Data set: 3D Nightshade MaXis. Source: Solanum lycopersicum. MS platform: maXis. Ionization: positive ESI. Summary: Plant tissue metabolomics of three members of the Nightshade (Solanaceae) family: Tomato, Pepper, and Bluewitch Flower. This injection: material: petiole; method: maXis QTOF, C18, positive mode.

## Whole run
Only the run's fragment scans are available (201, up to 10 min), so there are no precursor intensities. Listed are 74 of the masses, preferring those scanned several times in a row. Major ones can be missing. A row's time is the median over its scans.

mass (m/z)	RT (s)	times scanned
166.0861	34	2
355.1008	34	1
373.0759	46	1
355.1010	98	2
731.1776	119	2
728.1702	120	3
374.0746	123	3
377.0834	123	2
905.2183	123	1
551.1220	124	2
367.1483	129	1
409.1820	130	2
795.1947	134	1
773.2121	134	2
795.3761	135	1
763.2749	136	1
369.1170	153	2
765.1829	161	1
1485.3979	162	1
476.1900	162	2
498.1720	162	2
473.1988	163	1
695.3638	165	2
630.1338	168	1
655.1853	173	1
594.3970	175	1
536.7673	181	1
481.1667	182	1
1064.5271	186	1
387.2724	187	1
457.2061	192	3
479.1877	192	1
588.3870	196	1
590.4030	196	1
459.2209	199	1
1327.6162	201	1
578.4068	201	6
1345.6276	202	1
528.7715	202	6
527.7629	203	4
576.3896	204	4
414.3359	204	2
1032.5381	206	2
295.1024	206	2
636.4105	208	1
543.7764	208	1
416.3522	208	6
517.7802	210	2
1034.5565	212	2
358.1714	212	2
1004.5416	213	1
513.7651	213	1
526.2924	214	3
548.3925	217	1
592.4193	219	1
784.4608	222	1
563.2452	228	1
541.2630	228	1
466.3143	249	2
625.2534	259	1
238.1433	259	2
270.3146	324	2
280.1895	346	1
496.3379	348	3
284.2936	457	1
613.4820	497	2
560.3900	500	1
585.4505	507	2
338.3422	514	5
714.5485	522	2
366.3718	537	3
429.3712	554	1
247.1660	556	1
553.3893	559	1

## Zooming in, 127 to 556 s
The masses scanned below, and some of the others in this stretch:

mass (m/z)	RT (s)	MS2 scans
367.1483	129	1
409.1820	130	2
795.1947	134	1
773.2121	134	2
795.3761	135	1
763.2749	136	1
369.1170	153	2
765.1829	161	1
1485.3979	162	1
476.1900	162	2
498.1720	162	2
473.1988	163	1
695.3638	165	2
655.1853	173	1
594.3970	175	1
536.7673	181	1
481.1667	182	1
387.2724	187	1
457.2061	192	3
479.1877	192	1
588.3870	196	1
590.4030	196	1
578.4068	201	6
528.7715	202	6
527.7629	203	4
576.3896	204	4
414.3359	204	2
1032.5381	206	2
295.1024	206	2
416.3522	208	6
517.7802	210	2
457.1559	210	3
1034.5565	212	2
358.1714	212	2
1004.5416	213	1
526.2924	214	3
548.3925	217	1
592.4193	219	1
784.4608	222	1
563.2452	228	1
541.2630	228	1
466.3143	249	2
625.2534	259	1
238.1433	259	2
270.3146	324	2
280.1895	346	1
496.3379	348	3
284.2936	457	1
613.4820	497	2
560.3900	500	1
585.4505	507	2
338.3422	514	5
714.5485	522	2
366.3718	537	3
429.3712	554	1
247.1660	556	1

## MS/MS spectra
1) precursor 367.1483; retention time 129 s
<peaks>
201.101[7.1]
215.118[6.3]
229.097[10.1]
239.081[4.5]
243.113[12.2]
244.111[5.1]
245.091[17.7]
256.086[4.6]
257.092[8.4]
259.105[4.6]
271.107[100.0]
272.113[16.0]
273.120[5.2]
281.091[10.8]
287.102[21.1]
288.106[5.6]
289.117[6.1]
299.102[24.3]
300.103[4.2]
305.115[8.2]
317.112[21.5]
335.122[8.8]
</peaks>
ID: Likely formula C17H22N2O7 ([M+H]+, ion C17H23N2O7+).
Assigned peaks:
  335.122 C16H19N2O6+
  317.112 C16H17N2O5+
  305.115 C15H17N2O5+
  299.102 C16H15N2O4+
  289.117 C15H17N2O4+
  287.102 C15H15N2O4+
  281.091 C16H13N2O3+
  271.107 C15H15N2O3+
  257.092 C14H13N2O3+
  245.091 C13H13N2O3+
  243.113 C14H15N2O2+
  239.081 C14H11N2O2+
  229.097 C13H13N2O2+
  215.118 C13H15N2O+
  201.101 C12H13N2O+

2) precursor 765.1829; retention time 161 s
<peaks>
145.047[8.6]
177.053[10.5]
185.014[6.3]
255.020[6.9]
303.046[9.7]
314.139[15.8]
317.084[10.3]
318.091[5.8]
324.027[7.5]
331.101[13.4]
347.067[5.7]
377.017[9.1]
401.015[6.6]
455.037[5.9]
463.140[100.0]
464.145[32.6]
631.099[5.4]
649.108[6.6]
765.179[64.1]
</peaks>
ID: [M+Na]+ of C32H38O20: quercetin 3-(2G-xylosylrutinoside), CC1OC(OCC2OC(Oc3c(-c4ccc(O)c(O)c4)oc4cc(O)cc(O)c4c3=O)C(OC3OCC(O)C(O)C3O)C(O)C2O)C(O)C(O)C1O, or an isomer much like it. Likely class: Flavonoids.
Chance of each structure for C32H38O20 [M+Na]+:
  0.08 quercetin 3-(2G-xylosylrutinoside), CC1OC(OCC2OC(Oc3c(-c4ccc(O)c(O)c4)oc4cc(O)cc(O)c4c3=O)C(OC3OCC(O)C(O)C3O)C(O)C2O)C(O)C(O)C1O
  0.07 CC1OC(OCC2OC(Oc3c(-c4ccc(O)c(O)c4)oc4cc(O)cc(O)c4c3=O)C(OC3OCC(O)(CO)C3O)C(O)C2O)C(O)C(O)C1O
  0.04 Helicianeoide B, CC1OC(Oc2c(-c3ccc(O)c(O)c3)oc3cc(O)cc(O)c3c2=O)C(OC2OC(COC3OCC(O)C(O)C3O)C(O)C(O)C2O)C(O)C1O
  0.03 CC1OC(OCC2OC(Oc3c(-c4ccc(O)c(O)c4)oc4cc(O)cc(O)c4c3=O)C(O)C(OC3OCC(O)C(O)C3O)C2O)C(O)C(O)C1O
  0.78 other
Assigned peaks:
  765.179 C32H38NaO20+ precursor
  145.047 C4H10NaO4+

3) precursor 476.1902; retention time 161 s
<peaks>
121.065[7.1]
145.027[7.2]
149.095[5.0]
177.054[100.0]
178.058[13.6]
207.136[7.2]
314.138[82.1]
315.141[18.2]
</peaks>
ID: Likely formula C24H29NO9 ([M+H]+, ion C24H30NO9+). Likely class: Organooxygen compounds.
Chance of each structure for C24H29NO9 [M+H]+:
  0.47 COc1cc(C=CC(=O)NCCc2ccc(O)cc2)ccc1OC1OC(CO)C(O)C(O)C1O
  0.30 N-feruloyl tyramine-4-O-glucoside, COc1cc(C=CC(=O)NCCc2ccc(OC3OC(CO)C(O)C(O)C3O)cc2)ccc1O
  0.23 other
Assigned peaks:
  314.138 C18H20NO4+
  207.136 C13H19O2+
  177.054 C10H9O3+
  149.095 C10H13O+
  145.027 C9H5O2+
  121.065 C8H9O+

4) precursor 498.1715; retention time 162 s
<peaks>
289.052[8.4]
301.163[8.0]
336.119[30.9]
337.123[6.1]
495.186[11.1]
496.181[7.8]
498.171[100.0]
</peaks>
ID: Appears at about the same time as scan 3, and the two masses fit one molecule, C24H29NO9, as [M+H]+ there and [M+Na]+ here. Tentatively COc1cc(C=CC(=O)NCCc2ccc(O)cc2)ccc1OC1OC(CO)C(O)C(O)C1O or a related isomer (C24H29NO9, [M+Na]+). Likely class: Organooxygen compounds.
Chance of each structure for C24H29NO9 [M+Na]+:
  0.07 COc1cc(C=CC(=O)NCCc2ccc(O)cc2)ccc1OC1OC(CO)C(O)C(O)C1O
  0.07 COc1cc2c(cc1OC1OC(CO)C(O)C(O)C1O)CCN1C(=O)C=C3C=CC(OC)CC321
  0.86 other
Assigned peaks:
  498.171 C24H29NNaO9+ precursor
  336.119 C18H19NNaO4+
  289.052 C9H14NaO9+

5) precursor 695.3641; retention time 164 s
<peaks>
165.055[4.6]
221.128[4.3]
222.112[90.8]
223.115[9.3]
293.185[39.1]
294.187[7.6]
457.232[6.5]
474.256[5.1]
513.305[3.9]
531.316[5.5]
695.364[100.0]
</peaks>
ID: Likely formula C37H50N4O9 ([M+H]+, ion C37H51N4O9+). Likely class: Phenols.
Chance of each structure for C37H50N4O9 [M+H]+:
  0.19 NCCCN(CCCCN(CCCNC(=O)CCc1ccc(O)c(O)c1)C(=O)CCc1ccc(O)c(O)c1)C(=O)CCc1ccc(O)c(O)c1
  0.19 O=C(CCc1ccc(O)c(O)c1)NCCCNCCCCN(CCCNC(=O)CCc1ccc(O)c(O)c1)C(=O)CCc1ccc(O)c(O)c1 (in silico)
  0.62 other
Assigned peaks:
  695.364 C37H51N4O9+ precursor
  293.185 C16H25N2O3+
  222.112 C12H16NO3+
  221.128 C12H17N2O2+
  165.055 C9H9O3+

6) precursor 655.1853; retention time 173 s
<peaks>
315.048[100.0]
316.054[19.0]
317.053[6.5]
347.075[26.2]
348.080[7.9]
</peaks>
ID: The ion is C29H35O17+. Likely class: Flavonoids.
Assigned peaks:
  347.075 C17H15O8+
  315.048 C16H11O7+

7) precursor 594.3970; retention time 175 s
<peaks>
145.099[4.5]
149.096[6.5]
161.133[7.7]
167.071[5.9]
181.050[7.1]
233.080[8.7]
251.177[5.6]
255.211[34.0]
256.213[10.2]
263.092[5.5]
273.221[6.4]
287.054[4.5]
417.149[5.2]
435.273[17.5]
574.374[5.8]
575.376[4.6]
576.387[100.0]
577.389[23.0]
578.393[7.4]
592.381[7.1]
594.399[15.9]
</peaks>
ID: Likely formula C33H55NO8 ([M+H]+, ion C33H56NO8+). Likely class: Steroids and steroid derivatives.
Chance of each structure for C33H55NO8 [M+H]+:
  0.18 CC1CNC2(OC3CC4C5CCC6CC(OC7OC(CO)C(O)C(O)C7O)CCC6(C)C5CCC4(C)C3C2C)C(O)C1 (in silico)
  0.82 other
Assigned peaks:
  594.399 C33H56NO8+ precursor
  576.387 C33H54NO7+
  435.273 C25H39O6+
  287.054 C15H11O6+
  273.221 C19H29O+
  263.092 C14H15O5+
  255.211 C19H27+
  233.080 C13H13O4+
  181.050 C9H9O4+
  167.071 C9H11O3+
  161.133 C12H17+
  149.096 C10H13O+

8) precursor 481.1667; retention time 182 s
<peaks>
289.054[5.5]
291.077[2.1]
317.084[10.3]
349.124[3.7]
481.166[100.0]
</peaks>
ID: Likely formula C21H30O11 ([M+Na]+, ion C21H30NaO11+).
Chance of each structure for C21H30O11 [M+Na]+:
  0.07 Gein, C=CCc1ccc(OC2OC(COC3OCC(O)C(O)C3O)C(O)C(O)C2O)c(OC)c1
  0.03 C=CCc1ccc(OC2OC(COC3OCC(O)(OC)C3O)C(O)C(O)C2O)c(OC)c1
  0.90 other
Assigned peaks:
  481.166 C21H30NaO11+ precursor
  349.124 C16H22NaO7+

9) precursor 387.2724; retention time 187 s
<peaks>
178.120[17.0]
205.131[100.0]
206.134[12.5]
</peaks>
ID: The ion is C20H36N4NaO2+.
Assigned peaks:
  205.131 C10H18N2NaO+
  178.120 C9H17NNaO+

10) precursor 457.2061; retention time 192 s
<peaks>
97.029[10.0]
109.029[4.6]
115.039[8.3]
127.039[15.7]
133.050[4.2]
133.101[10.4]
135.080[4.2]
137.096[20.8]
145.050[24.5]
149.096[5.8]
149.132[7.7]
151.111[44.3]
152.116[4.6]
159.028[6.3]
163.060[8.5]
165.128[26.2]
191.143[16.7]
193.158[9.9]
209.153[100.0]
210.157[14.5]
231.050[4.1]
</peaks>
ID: Likely formula C22H32O10 ([M+H]+, ion C22H33O10+). Likely class: Fatty Acyls.
Chance of each structure for C22H32O10 [M+H]+:
  0.15 CC1=CC(=O)CC(C)(C)C1C=CC(C)OC1OC(COC(=O)CC(=O)O)C(O)C(O)C1O (in silico)
  0.85 other
Assigned peaks:
  231.050 C9H11O7+
  209.153 C13H21O2+
  193.158 C13H21O+
  191.143 C13H19O+
  165.128 C11H17O+
  163.060 C6H11O5+
  159.028 C6H7O5+
  151.111 C10H15O+
  149.132 C11H17+
  149.096 C10H13O+
  145.050 C6H9O4+
  137.096 C9H13O+
  135.080 C9H11O+
  133.101 C10H13+
  133.050 C5H9O4+
  127.039 C6H7O3+
  115.039 C5H7O3+
  109.029 C6H5O2+
  97.029 C5H5O2+

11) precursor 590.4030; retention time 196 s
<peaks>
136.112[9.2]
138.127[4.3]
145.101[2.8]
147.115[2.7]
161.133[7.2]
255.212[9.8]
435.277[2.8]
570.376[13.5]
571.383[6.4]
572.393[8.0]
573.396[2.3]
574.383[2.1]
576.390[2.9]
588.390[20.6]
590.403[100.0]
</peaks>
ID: Formula only (level 4): ion C34H56NO7+; adduct uncertain.
Assigned peaks:
  590.403 C34H56NO7+ precursor
  576.390 C33H54NO7+
  572.393 C34H54NO6+
  435.277 C25H39O6+
  255.212 C19H27+
  161.133 C12H17+
  145.101 C11H13+
  138.127 C9H16N+
  136.112 C9H14N+

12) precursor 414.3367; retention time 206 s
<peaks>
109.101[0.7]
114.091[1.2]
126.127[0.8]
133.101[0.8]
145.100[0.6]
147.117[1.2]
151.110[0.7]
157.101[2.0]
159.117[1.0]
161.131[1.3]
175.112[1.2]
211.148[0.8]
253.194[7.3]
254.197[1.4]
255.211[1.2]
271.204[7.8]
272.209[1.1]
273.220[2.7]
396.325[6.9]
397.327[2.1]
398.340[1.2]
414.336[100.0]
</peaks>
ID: Level 3: C27H43NO2 | [M+H]+ | Solasodine or isomer | C1CC2(C)C(=CCC3C2CCC2(C)C3CC3OC4(CCC(C)CN4)C(C)C32)CC1O. (Lipids and lipid-like molecules > Steroids and steroid derivatives).
Assigned peaks:
  414.336 C27H44NO2+ precursor
  396.325 C27H42NO+
  271.204 C19H27O+
  253.194 C19H25+
  211.148 C16H19+
  175.112 C12H15O+
  159.117 C12H15+
  157.101 C12H13+
  147.117 C11H15+
  126.127 C8H16N+

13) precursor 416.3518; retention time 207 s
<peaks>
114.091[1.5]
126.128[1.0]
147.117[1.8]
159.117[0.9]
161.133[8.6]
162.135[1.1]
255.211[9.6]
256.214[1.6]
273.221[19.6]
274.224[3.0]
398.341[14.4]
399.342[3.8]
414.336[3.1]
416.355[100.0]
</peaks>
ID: Tentative: Tomatidine (C27H45NO2, [M+H]+), CC1CCC2(NC1)OC1CC3C4CCC5CC(O)CCC5(C)C4CCC3(C)C1C2C, or a close isomer. Belongs to Lipids and lipid-like molecules / Steroids and steroid derivatives.
Assigned peaks:
  416.355 C27H46NO2+ precursor
  398.341 C27H44NO+
  273.221 C19H29O+
  255.211 C19H27+
  161.133 C12H17+
  159.117 C12H15+
  147.117 C11H15+
  126.128 C8H16N+
  114.091 C6H12NO+

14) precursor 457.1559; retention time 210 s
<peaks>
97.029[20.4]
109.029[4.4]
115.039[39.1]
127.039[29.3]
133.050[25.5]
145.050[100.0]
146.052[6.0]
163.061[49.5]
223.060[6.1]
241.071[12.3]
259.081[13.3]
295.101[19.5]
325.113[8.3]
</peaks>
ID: The ion is C17H29O14+. Likely class: Organooxygen compounds.
Assigned peaks:
  325.113 C12H21O10+
  295.101 C11H19O9+
  259.081 C11H15O7+
  241.071 C11H13O6+
  223.060 C11H11O5+
  163.061 C6H11O5+
  145.050 C6H9O4+
  133.050 C5H9O4+
  127.039 C6H7O3+
  115.039 C5H7O3+
  109.029 C6H5O2+
  97.029 C5H5O2+

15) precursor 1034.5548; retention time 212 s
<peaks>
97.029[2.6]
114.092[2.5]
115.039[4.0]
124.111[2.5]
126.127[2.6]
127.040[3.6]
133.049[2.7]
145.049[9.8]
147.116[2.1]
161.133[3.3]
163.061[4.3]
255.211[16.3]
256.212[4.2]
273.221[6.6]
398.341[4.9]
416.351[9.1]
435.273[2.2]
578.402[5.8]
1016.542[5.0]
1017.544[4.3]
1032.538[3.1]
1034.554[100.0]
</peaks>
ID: Formula C50H83NO21, ion [M+H]+. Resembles Tomatine (CC1CCC2(NC1)OC1CC3C4CCC5CC(OC6OC(CO)C(OC7OC(CO)C(O)C(OC8OCC(O)C(O)C8O)C7OC7OC(CO)C(O)C(O)C7O)C(O)C6O)CCC5(C)C4CCC3(C)C1C2C) but not peak for peak; possibly an isomer. Belongs to Lipids and lipid-like molecules > Steroids and steroid derivatives.
Assigned peaks:
  1034.554 C50H84NO21+ precursor
  1016.542 C50H82NO20+
  416.351 C27H46NO2+
  398.341 C27H44NO+
  273.221 C19H29O+
  255.211 C19H27+
  163.061 C6H11O5+
  161.133 C12H17+
  147.116 C11H15+
  145.049 C6H9O4+
  133.049 C5H9O4+
  127.040 C6H7O3+
  126.127 C8H16N+
  124.111 C8H14N+
  115.039 C5H7O3+
  114.092 C6H12NO+
  97.029 C5H5O2+

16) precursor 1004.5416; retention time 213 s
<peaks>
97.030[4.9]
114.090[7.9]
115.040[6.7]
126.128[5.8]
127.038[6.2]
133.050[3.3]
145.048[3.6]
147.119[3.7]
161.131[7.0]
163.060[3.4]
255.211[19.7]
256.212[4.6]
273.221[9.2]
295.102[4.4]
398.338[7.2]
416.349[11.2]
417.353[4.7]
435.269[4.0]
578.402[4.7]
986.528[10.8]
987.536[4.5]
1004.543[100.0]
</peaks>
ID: Likely formula C49H81NO20 ([M+H]+, ion C49H82NO20+). Likely class: Steroids and steroid derivatives.
Assigned peaks:
  1004.543 C49H82NO20+ precursor
  986.528 C49H80NO19+
  435.269 C32H35O+
  295.102 C11H19O9+
  273.221 C19H29O+
  255.211 C19H27+
  163.060 C6H11O5+
  161.131 C12H17+
  145.048 C6H9O4+
  133.050 C5H9O4+
  127.038 C6H7O3+
  126.128 C8H16N+
  115.040 C5H7O3+
  97.030 C5H5O2+

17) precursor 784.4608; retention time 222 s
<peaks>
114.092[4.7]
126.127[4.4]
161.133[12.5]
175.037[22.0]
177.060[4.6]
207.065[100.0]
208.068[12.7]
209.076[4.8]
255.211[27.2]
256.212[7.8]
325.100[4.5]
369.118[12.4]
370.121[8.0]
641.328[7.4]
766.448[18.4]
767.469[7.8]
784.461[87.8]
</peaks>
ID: Likely formula C44H65NO11 ([M+H]+, ion C44H66NO11+). Likely class: Steroids and steroid derivatives.
Chance of each structure for C44H65NO11 [M+H]+:
  0.14 COc1cc(C=CC(=O)OCC2OC(OC3CCC4(C)C(CCC5C4CCC4(C)C5CC5OC6(CCC(C)CN6)C(C)C54)C3)C(O)C(O)C2O)cc(OC)c1O (in silico)
  0.05 COc1cc(C=CC(=O)OC2C(OC3CCC4(C)C(CCC5C4CCC4(C)C5CC5OC6(CCC(C)CN6)C(C)C54)C3)OC(CO)C(O)C2O)cc(OC)c1O (in silico)
  0.81 other
Assigned peaks:
  784.461 C44H66NO11+ precursor
  766.448 C44H64NO10+
  641.328 C36H49O10+
  370.121 C27H16NO+
  369.118 C17H21O9+
  255.211 C19H27+
  207.065 C11H11O4+
  161.133 C12H17+
  126.127 C8H16N+
  114.092 C6H12NO+

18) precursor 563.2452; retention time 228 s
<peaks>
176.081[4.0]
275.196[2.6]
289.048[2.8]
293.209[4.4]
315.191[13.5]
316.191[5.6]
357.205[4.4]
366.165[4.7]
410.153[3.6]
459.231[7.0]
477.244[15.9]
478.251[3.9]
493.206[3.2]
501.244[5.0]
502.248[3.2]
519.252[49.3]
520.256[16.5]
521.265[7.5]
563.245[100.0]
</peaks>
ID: Likely formula C27H40O11 ([M+Na]+, ion C27H40NaO11+).
Assigned peaks:
  563.245 C27H40NaO11+ precursor
  519.252 C26H40NaO9+
  501.244 C26H38NaO8+
  477.244 C24H38NaO8+
  459.231 C24H36NaO7+
  315.191 C18H28NaO3+
  275.196 C16H28NaO2+

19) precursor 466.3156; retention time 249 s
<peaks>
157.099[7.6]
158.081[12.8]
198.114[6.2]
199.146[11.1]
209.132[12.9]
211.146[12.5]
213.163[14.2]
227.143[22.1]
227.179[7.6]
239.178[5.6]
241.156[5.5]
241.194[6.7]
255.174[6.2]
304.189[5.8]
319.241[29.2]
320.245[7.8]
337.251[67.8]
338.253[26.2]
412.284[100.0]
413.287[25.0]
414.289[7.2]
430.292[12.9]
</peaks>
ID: Formula C26H43NO6, ion [M+H]+. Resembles glycocholic acid (C12CC(O)C3(C)C(C(C)CCC(=O)NCC(=O)O)CCC3C1C(O)CC1CC(O)CCC12C) but not peak for peak; possibly an isomer. Compound class: Lipids and lipid-like molecules > Steroids and steroid derivatives.
Assigned peaks:
  430.292 C26H40NO4+
  412.284 C26H38NO3+
  337.251 C24H33O+
  319.241 C24H31+
  255.174 C18H23O+
  241.194 C18H25+
  239.178 C18H23+
  227.179 C17H23+
  227.143 C16H19O+
  213.163 C16H21+
  209.132 C16H17+
  198.114 C10H16NO3+
  158.081 C7H12NO3+

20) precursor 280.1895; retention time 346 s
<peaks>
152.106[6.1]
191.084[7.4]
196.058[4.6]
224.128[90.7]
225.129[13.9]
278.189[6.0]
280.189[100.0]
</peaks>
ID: Likely formula C16H25NO3 ([M+H]+, ion C16H26NO3+).
Assigned peaks:
  280.189 C16H26NO3+ precursor
  224.128 C12H18NO3+
  152.106 C9H14NO+

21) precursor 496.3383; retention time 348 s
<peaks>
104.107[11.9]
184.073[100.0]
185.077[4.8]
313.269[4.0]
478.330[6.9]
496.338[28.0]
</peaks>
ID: Fragments are those of a lysophosphatidylcholine. Mass fits LPC 16:0, C24H50NO7P, as [M+H]+.
Assigned peaks:
  496.338 C24H51NO7P+ precursor
  478.330 C24H49NO6P+
  184.073 C5H15NO4P+
  104.107 C5H14NO+

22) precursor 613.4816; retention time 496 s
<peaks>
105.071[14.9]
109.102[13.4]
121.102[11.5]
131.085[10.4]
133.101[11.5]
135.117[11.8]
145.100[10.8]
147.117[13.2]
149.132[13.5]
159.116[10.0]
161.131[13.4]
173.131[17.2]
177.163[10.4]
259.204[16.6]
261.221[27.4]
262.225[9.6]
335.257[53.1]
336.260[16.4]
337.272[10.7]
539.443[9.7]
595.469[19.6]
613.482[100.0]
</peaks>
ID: Likely formula C39H64O5 ([M+H]+, ion C39H65O5+). Likely class: Glycerolipids.
Assigned peaks:
  613.482 C39H65O5+ precursor
  595.469 C39H63O4+
  539.443 C36H59O3+
  337.272 C21H37O3+
  335.257 C21H35O3+
  261.221 C18H29O+
  259.204 C18H27O+
  177.163 C13H21+
  173.131 C13H17+
  161.131 C12H17+
  159.116 C12H15+
  149.132 C11H17+
  147.117 C11H15+
  145.100 C11H13+
  135.117 C10H15+
  133.101 C10H13+
  131.085 C10H11+
  121.102 C9H13+
  109.102 C8H13+
  105.071 C8H9+

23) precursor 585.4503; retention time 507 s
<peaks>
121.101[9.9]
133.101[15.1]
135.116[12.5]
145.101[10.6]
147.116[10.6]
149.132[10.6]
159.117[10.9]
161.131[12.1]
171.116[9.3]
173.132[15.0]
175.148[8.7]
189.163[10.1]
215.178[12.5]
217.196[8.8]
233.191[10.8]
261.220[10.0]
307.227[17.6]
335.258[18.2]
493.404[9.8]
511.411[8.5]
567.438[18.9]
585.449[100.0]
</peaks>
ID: The ion is C37H61O5+. Likely class: Glycerolipids.
Assigned peaks:
  585.449 C37H61O5+ precursor
  567.438 C37H59O4+
  511.411 C34H55O3+
  493.404 C34H53O2+
  335.258 C21H35O3+
  307.227 C19H31O3+
  261.220 C18H29O+
  233.191 C16H25O+
  217.196 C16H25+
  215.178 C16H23+
  189.163 C14H21+
  175.148 C13H19+
  173.132 C13H17+
  171.116 C13H15+
  159.117 C12H15+
  149.132 C11H17+
  147.116 C11H15+
  145.101 C11H13+
  135.116 C10H15+
  133.101 C10H13+
  121.101 C9H13+

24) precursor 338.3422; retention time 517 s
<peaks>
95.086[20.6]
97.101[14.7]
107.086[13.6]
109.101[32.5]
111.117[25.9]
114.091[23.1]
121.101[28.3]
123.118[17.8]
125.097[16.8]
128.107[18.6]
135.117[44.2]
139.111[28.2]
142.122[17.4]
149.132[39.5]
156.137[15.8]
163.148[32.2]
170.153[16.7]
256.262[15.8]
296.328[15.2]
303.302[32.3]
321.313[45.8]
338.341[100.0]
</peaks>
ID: Lipid FA 22:1 amide (C22H43NO, [M+H]+); chains and positions are not fixed.
Assigned peaks:
  338.341 C22H44NO+ precursor
  321.313 C22H41O+
  303.302 C22H39+
  256.262 C16H34NO+
  170.153 C10H20NO+
  163.148 C12H19+
  156.137 C9H18NO+
  149.132 C11H17+
  142.122 C8H16NO+
  139.111 C9H15O+
  135.117 C10H15+
  128.107 C7H14NO+
  125.097 C8H13O+
  123.118 C9H15+
  121.101 C9H13+
  114.091 C6H12NO+
  111.117 C8H15+
  109.101 C8H13+
  107.086 C8H11+
  97.101 C7H13+
  95.086 C7H11+

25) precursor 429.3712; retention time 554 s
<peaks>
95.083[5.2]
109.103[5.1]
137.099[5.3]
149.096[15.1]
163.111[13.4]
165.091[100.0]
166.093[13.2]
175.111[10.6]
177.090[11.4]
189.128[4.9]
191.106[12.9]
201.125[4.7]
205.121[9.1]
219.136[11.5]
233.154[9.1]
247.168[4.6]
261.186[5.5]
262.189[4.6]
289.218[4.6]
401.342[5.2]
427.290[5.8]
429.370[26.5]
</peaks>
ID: The ion is C29H49O2+. Likely class: Prenol lipids.
Chance of each structure for C29H48O2 [M+H]+:
  0.26 Cc1c(C)c2c(c(C)c1O)CCC(C)(C=CCC(C)CCCC(C)CCCC(C)C)O2
  0.74 other
Assigned peaks:
  429.370 C29H49O2+ precursor
  401.342 C27H45O2+
  289.218 C19H29O2+
  261.186 C17H25O2+
  247.168 C16H23O2+
  233.154 C15H21O2+
  205.121 C13H17O2+
  191.106 C12H15O2+
  189.128 C13H17O+
  177.090 C11H13O2+
  175.111 C12H15O+
  165.091 C10H13O2+
  163.111 C11H15O+
  149.096 C10H13O+

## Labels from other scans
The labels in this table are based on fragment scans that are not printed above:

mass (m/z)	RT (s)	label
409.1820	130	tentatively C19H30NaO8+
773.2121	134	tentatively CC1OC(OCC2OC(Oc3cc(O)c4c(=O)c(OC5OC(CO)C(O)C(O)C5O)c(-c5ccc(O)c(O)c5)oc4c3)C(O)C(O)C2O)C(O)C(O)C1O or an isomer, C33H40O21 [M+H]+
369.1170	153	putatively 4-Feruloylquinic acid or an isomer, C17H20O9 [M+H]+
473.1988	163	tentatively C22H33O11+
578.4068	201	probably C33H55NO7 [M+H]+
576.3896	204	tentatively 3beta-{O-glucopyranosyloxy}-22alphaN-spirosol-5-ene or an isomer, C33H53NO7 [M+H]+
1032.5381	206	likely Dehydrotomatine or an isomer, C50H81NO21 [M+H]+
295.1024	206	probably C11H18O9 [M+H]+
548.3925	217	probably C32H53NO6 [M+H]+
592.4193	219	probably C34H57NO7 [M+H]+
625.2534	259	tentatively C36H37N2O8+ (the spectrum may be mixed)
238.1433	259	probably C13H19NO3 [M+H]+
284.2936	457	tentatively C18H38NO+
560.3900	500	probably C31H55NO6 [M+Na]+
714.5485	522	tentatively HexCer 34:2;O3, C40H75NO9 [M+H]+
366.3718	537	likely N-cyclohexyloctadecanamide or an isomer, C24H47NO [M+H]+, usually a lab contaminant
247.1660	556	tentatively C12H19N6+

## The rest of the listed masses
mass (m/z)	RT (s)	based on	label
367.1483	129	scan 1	probably C17H22N2O7 [M+H]+
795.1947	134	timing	probably [M+Na]+ of the molecule that gives 773.2121 (C33H40O21)
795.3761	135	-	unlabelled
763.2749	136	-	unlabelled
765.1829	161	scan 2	quercetin 3-(2G-xylosylrutinoside) or an isomer, C32H38O20 [M+Na]+
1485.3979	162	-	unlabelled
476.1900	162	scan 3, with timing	probably [M+H]+ of the molecule that gives 498.1720 (C24H29NO9)
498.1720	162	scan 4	tentatively COc1cc(C=CC(=O)NCCc2ccc(O)cc2)ccc1OC1OC(CO)C(O)C(O)C1O or an isomer, C24H29NO9 [M+Na]+
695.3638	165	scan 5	probably C37H50N4O9 [M+H]+
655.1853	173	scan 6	C29H35O17+
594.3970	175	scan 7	probably C33H55NO8 [M+H]+
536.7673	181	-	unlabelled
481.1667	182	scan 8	probably C21H30O11 [M+Na]+
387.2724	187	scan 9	C20H36N4NaO2+
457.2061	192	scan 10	probably C22H32O10 [M+H]+
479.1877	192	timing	probably [M+Na]+ of the molecule that gives 457.2061 (C22H32O10)
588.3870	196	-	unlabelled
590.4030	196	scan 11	C34H56NO7+
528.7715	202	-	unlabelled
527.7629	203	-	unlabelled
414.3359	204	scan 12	tentatively Solasodine or an isomer, C27H43NO2 [M+H]+
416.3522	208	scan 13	tentatively Tomatidine or an isomer, C27H45NO2 [M+H]+
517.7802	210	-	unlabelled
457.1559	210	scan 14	C17H29O14+
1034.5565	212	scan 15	tentatively Tomatine or an isomer, C50H83NO21 [M+H]+
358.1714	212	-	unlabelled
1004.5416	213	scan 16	probably C49H81NO20 [M+H]+
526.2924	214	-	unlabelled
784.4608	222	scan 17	probably C44H65NO11 [M+H]+
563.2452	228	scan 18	probably C27H40O11 [M+Na]+
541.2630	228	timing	probably [M+H]+ of the molecule that gives 563.2452 (C27H40O11)
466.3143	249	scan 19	tentatively glycocholic acid or an isomer, C26H43NO6 [M+H]+
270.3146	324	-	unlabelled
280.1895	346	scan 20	probably C16H25NO3 [M+H]+
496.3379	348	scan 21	LPC 16:0, C24H50NO7P [M+H]+
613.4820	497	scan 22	probably C39H64O5 [M+H]+
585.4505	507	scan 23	C37H61O5+
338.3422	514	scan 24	FA 22:1 amide, C22H43NO [M+H]+, usually a lab contaminant
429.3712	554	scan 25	C29H49O2+

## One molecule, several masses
- At 134 s, 2 masses probably come from one molecule, tentatively CC1OC(OCC2OC(Oc3cc(O)c4c(=O)c(OC5OC(CO)C(O)C(O)C5O)c(-c5ccc(O)c(O)c5)oc4c3)C(O)C(O)C2O)C(O)C(O)C1O or an isomer (C33H40O21): 773.2121 [M+H]+ and 795.1947 [M+Na]+.
- At 162 s, 2 masses probably come from one molecule, tentatively COc1cc(C=CC(=O)NCCc2ccc(O)cc2)ccc1OC1OC(CO)C(O)C(O)C1O or an isomer (C24H29NO9): 498.1720 [M+Na]+ and 476.1900 [M+H]+.
- At 192 s, 2 masses probably come from one molecule, C22H32O10: 457.2061 [M+H]+ and 479.1877 [M+Na]+.
- At 228 s, 2 masses probably come from one molecule, C27H40O11: 563.2452 [M+Na]+ and 541.2630 [M+H]+.